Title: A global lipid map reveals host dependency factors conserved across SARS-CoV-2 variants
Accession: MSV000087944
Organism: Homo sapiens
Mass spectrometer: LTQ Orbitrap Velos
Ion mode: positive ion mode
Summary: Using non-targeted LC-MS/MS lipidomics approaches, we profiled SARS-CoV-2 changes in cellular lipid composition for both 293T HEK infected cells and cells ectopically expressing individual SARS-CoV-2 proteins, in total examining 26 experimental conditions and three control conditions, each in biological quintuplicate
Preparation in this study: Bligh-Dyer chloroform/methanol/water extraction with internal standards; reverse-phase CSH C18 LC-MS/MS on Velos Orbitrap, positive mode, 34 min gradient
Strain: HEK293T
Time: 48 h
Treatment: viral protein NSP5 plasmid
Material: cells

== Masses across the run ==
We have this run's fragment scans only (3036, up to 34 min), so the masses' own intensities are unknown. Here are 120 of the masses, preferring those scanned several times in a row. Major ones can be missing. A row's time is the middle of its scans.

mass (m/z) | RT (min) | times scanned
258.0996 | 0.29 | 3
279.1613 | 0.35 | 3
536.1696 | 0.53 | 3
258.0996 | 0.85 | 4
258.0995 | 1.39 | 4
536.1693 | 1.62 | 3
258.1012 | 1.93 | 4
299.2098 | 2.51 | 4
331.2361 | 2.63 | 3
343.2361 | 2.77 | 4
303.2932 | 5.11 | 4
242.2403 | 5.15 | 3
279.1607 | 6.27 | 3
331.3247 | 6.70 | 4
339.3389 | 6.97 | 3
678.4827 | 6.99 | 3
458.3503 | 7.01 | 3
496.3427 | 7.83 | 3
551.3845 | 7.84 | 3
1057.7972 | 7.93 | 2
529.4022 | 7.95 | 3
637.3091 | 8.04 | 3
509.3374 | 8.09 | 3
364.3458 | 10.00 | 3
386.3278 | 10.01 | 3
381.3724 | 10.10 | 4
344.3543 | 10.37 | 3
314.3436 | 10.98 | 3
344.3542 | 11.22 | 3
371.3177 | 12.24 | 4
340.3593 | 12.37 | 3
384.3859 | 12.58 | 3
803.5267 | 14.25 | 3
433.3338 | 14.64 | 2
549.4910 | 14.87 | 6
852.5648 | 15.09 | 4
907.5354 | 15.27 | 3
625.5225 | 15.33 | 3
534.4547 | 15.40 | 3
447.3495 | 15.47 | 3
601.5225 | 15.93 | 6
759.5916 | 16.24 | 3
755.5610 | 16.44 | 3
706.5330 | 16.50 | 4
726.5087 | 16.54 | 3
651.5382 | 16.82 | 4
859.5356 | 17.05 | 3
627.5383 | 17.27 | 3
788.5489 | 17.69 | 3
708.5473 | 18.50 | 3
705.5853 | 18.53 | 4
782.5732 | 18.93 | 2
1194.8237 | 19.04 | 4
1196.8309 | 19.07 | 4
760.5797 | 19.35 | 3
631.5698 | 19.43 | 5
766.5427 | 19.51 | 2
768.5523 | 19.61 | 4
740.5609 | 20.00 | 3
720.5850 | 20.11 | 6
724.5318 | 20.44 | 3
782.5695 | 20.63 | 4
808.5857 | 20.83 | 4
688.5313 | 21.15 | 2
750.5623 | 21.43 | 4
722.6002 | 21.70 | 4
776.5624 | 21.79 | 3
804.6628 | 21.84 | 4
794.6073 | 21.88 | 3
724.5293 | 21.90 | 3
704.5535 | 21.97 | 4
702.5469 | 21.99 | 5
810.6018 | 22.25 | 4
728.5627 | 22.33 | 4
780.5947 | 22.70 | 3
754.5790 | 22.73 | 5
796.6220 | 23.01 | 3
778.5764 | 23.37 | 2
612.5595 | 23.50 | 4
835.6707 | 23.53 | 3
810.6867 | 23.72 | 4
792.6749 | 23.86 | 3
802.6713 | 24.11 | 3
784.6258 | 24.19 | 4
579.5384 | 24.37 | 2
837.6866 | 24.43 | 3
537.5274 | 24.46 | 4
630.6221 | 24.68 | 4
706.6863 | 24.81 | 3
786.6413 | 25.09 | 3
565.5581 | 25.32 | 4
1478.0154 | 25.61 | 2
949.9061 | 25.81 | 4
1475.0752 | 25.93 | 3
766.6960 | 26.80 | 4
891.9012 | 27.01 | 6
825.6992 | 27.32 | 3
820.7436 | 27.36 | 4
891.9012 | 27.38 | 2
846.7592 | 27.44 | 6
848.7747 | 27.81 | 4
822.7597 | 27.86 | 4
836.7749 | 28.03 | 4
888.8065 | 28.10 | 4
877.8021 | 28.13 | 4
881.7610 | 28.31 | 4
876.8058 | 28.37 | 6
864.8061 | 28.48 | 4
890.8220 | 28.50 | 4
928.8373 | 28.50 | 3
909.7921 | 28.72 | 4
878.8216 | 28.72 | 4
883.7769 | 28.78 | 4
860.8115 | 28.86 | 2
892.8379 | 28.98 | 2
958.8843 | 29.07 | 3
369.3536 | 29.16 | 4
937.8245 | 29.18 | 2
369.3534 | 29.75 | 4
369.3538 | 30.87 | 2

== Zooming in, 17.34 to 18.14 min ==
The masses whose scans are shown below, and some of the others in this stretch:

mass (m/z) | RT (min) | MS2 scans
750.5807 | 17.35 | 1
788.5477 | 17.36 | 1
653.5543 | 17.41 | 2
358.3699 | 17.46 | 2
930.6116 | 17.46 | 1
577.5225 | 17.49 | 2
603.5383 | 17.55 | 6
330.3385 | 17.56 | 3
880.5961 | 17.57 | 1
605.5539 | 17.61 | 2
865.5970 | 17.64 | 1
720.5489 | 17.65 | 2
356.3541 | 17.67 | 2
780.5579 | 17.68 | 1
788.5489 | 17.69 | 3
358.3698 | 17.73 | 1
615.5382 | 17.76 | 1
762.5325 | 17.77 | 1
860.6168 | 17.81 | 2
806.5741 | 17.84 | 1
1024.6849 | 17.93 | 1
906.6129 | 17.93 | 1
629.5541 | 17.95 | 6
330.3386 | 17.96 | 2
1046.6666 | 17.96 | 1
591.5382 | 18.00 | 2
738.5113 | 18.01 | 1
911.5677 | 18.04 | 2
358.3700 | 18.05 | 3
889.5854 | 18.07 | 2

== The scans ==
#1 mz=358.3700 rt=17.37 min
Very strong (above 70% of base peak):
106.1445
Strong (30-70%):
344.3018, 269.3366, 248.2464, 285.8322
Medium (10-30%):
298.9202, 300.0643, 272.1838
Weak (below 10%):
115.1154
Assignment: Best ion formula, uncertain: C22H48NO2+.

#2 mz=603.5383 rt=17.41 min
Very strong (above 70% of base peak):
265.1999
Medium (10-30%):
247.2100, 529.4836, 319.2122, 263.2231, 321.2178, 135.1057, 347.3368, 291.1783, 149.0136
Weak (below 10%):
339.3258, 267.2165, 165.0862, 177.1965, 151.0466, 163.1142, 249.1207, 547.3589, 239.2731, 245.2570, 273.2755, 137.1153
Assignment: Composition C39H71O4+; not identified further. A better scan would help confirm this. Some main peaks are unassigned, so the spectrum may be mixed.

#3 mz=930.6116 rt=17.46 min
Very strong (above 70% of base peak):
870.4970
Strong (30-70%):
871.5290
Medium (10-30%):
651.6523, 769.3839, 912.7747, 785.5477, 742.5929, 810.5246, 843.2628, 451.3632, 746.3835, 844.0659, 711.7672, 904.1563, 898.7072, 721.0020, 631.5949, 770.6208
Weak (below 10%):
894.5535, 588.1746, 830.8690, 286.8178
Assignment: Best ion formula, uncertain: C49H89NO13P+.

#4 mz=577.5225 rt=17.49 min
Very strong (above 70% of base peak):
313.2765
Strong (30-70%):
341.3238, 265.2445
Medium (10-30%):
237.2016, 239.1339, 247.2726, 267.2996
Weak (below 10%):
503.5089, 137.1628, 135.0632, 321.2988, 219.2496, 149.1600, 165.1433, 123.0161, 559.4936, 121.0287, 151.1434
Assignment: Composition C37H69O4+; not identified further. Some main peaks are unassigned, so the spectrum may be mixed.

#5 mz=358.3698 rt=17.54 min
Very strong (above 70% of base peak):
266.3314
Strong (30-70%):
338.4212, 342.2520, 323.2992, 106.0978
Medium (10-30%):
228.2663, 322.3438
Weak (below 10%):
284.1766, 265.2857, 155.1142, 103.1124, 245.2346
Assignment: Best ion formula, uncertain: C22H48NO2+. Some main peaks are unassigned, so the spectrum may be mixed.

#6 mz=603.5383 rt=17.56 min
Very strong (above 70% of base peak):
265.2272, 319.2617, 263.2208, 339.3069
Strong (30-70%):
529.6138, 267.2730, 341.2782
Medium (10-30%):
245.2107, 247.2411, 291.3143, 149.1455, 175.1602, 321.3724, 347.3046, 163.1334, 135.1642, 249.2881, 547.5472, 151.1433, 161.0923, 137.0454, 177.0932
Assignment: Best ion formula, uncertain: C39H71O4+. Some main peaks are unassigned, so the spectrum may be mixed.

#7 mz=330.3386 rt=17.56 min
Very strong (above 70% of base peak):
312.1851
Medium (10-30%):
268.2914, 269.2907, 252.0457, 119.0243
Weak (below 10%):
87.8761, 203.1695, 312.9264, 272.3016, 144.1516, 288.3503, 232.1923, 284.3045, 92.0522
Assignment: Best ion formula, uncertain: C20H44NO2+. Some main peaks are unassigned, so the spectrum may be mixed.

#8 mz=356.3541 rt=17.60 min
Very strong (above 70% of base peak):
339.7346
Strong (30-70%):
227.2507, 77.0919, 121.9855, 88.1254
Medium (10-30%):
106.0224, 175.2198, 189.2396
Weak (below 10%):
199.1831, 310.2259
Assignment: Best ion formula, uncertain: C22H46NO2+. Some main peaks are unassigned, so the spectrum may be mixed.

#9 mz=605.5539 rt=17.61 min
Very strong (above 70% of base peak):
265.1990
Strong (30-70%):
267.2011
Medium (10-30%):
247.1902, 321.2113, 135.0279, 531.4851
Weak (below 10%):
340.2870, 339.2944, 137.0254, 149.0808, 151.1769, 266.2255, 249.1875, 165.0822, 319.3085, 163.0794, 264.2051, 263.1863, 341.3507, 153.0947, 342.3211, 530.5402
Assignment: Best ion formula, uncertain: C39H73O4+. Some main peaks are unassigned, so the spectrum may be mixed.

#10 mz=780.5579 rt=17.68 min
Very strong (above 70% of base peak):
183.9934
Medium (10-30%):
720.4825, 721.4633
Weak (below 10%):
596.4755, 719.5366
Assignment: Best ion formula, uncertain: C44H79NO8P+.
Fragment ions: m/z 183.9934 C7H5O4P+•

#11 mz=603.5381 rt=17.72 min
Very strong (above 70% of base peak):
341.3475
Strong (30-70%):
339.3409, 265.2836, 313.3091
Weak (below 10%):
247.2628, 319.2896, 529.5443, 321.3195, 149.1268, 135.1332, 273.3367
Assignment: Best ion formula, uncertain: C39H71O4+. Some main peaks are unassigned, so the spectrum may be mixed.

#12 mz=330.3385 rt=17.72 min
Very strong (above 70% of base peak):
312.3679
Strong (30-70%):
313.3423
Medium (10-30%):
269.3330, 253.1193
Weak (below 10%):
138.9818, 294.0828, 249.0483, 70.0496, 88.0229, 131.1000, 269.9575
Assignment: Best ion formula, uncertain: C20H44NO2+. Some main peaks are unassigned, so the spectrum may be mixed.

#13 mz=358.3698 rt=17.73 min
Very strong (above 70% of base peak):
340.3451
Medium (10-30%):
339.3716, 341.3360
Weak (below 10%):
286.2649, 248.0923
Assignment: Best ion formula, uncertain: C22H48NO2+. A better scan would help confirm this.

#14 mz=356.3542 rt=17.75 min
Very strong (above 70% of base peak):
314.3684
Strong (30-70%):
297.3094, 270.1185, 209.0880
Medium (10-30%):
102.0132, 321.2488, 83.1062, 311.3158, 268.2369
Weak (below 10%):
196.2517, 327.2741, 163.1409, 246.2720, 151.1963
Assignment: Best ion formula, uncertain: C22H46NO2+. Some main peaks are unassigned, so the spectrum may be mixed.

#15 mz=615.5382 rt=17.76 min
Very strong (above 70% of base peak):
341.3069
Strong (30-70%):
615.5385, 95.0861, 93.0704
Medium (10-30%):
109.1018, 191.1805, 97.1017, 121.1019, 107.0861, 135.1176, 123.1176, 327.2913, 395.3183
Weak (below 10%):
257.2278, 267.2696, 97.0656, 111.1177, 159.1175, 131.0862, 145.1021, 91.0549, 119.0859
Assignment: Best ion formula, uncertain: C40H71O4+.
Fragment ions: m/z 615.5385 C40H71O4+ (precursor); m/z 395.3183 C24H43O4+; m/z 341.3069 C21H41O3+; m/z 327.2913 C20H39O3+; m/z 267.2696 C18H35O+; m/z 257.2278 C19H29+; m/z 191.1805 C14H23+; m/z 159.1175 C12H15+; m/z 145.1021 C11H13+; m/z 135.1176 C10H15+; m/z 131.0862 C10H11+; m/z 123.1176 C9H15+; m/z 121.1019 C9H13+; m/z 119.0859 C9H11+; m/z 111.1177 C8H15+; m/z 109.1018 C8H13+; m/z 107.0861 C8H11+; m/z 97.1017 C7H13+; m/z 97.0656 C6H9O+; m/z 95.0861 C7H11+; m/z 93.0704 C7H9+; m/z 91.0549 C7H7+

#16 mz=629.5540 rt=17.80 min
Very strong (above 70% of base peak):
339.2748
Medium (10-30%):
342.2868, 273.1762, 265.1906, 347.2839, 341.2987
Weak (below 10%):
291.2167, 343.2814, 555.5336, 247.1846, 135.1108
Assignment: Best ion formula, uncertain: C41H73O4+. Some main peaks are unassigned, so the spectrum may be mixed.

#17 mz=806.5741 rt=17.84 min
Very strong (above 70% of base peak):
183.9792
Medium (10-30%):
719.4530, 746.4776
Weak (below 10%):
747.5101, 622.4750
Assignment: Best ion formula, uncertain: C46H81NO8P+. A better scan would help confirm this.

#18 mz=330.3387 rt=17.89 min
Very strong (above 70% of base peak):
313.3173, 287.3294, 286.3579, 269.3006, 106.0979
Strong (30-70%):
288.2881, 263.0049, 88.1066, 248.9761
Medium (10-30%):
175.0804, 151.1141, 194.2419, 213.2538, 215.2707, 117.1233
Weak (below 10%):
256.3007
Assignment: Best ion formula, uncertain: C20H44NO2+. Some main peaks are unassigned, so the spectrum may be mixed.

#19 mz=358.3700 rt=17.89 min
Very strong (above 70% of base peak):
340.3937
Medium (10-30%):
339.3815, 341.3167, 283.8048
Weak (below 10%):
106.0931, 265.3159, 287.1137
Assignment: Best ion formula, uncertain: C22H48NO2+.

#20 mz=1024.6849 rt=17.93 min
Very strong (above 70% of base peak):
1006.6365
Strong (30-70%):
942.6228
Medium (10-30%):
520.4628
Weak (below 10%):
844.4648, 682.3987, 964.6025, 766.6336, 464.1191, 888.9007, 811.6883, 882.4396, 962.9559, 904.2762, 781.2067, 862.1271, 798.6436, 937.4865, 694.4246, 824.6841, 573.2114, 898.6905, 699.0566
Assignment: Best ion formula, uncertain: C52H98NO18+. A better scan would help confirm this.

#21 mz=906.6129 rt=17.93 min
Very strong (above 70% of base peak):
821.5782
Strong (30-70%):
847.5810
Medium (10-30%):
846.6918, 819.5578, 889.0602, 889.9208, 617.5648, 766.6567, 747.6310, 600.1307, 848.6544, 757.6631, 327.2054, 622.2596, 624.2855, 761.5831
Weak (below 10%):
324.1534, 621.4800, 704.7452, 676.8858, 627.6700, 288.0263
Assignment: Best ion formula, uncertain: C47H89NO13P+. A better scan would help confirm this.

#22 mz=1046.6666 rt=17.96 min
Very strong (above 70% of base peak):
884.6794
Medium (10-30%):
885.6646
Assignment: Best ion formula, uncertain: C52H97NNaO18+. This ion alone may not settle the call.

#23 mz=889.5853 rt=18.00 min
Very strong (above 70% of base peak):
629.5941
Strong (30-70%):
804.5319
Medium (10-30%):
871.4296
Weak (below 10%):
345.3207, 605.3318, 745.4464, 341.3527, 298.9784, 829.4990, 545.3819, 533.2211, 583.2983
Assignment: Best ion formula, uncertain: C47H86O13P+. A better scan would help confirm this.

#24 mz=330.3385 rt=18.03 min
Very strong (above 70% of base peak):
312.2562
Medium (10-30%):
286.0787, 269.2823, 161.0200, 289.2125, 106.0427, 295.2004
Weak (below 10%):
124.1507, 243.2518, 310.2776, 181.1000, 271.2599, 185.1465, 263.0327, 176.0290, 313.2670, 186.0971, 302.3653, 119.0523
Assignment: Best ion formula, uncertain: C20H44NO2+. Some main peaks are unassigned, so the spectrum may be mixed.

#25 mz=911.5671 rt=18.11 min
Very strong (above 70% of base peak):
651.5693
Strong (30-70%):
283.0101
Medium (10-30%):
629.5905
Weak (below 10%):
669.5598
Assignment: Best ion formula, uncertain: C47H85NaO13P+. A better scan would help confirm this.

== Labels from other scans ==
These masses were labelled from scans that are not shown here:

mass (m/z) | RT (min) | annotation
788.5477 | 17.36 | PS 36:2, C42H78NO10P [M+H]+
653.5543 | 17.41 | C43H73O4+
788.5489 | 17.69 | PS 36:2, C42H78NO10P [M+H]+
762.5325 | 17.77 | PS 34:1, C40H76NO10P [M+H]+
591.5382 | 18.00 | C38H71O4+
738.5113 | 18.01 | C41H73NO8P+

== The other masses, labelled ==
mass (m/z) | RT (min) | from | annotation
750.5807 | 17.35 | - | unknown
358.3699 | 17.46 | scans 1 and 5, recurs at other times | tentatively C22H48NO2+ (perhaps background, or a peak's tail)
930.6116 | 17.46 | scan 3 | tentatively C49H89NO13P+
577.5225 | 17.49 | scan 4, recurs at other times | probably C37H69O4+ (the spectrum may be mixed) (perhaps background, or a peak's tail)
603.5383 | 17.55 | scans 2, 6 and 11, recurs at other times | probably C39H71O4+ (the spectrum may be mixed) (perhaps background, or a peak's tail)
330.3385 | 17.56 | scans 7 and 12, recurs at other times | tentatively C20H44NO2+ (the spectrum may be mixed) (perhaps background, or a peak's tail)
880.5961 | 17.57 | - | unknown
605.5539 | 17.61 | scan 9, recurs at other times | tentatively C39H73O4+ (the spectrum may be mixed) (perhaps background, or a peak's tail)
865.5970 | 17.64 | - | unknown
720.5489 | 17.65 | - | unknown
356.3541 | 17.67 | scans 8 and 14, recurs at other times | tentatively C22H46NO2+ (the spectrum may be mixed) (perhaps background, or a peak's tail)
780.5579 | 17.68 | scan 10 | tentatively C44H79NO8P+
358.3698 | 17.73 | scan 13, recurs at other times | tentatively C22H48NO2+ (perhaps background, or a peak's tail)
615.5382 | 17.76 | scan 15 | tentatively C40H71O4+
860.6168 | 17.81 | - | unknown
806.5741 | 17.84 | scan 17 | tentatively C46H81NO8P+
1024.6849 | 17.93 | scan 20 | tentatively C52H98NO18+
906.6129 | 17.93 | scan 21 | tentatively C47H89NO13P+
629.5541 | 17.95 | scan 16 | tentatively C41H73O4+ (the spectrum may be mixed)
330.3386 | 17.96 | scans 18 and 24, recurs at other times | tentatively C20H44NO2+ (the spectrum may be mixed) (perhaps background, or a peak's tail)
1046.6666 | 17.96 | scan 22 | tentatively C52H97NNaO18+
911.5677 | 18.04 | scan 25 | tentatively C47H85NaO13P+
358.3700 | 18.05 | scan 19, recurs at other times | tentatively C22H48NO2+ (perhaps background, or a peak's tail)
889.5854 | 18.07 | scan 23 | tentatively C47H86O13P+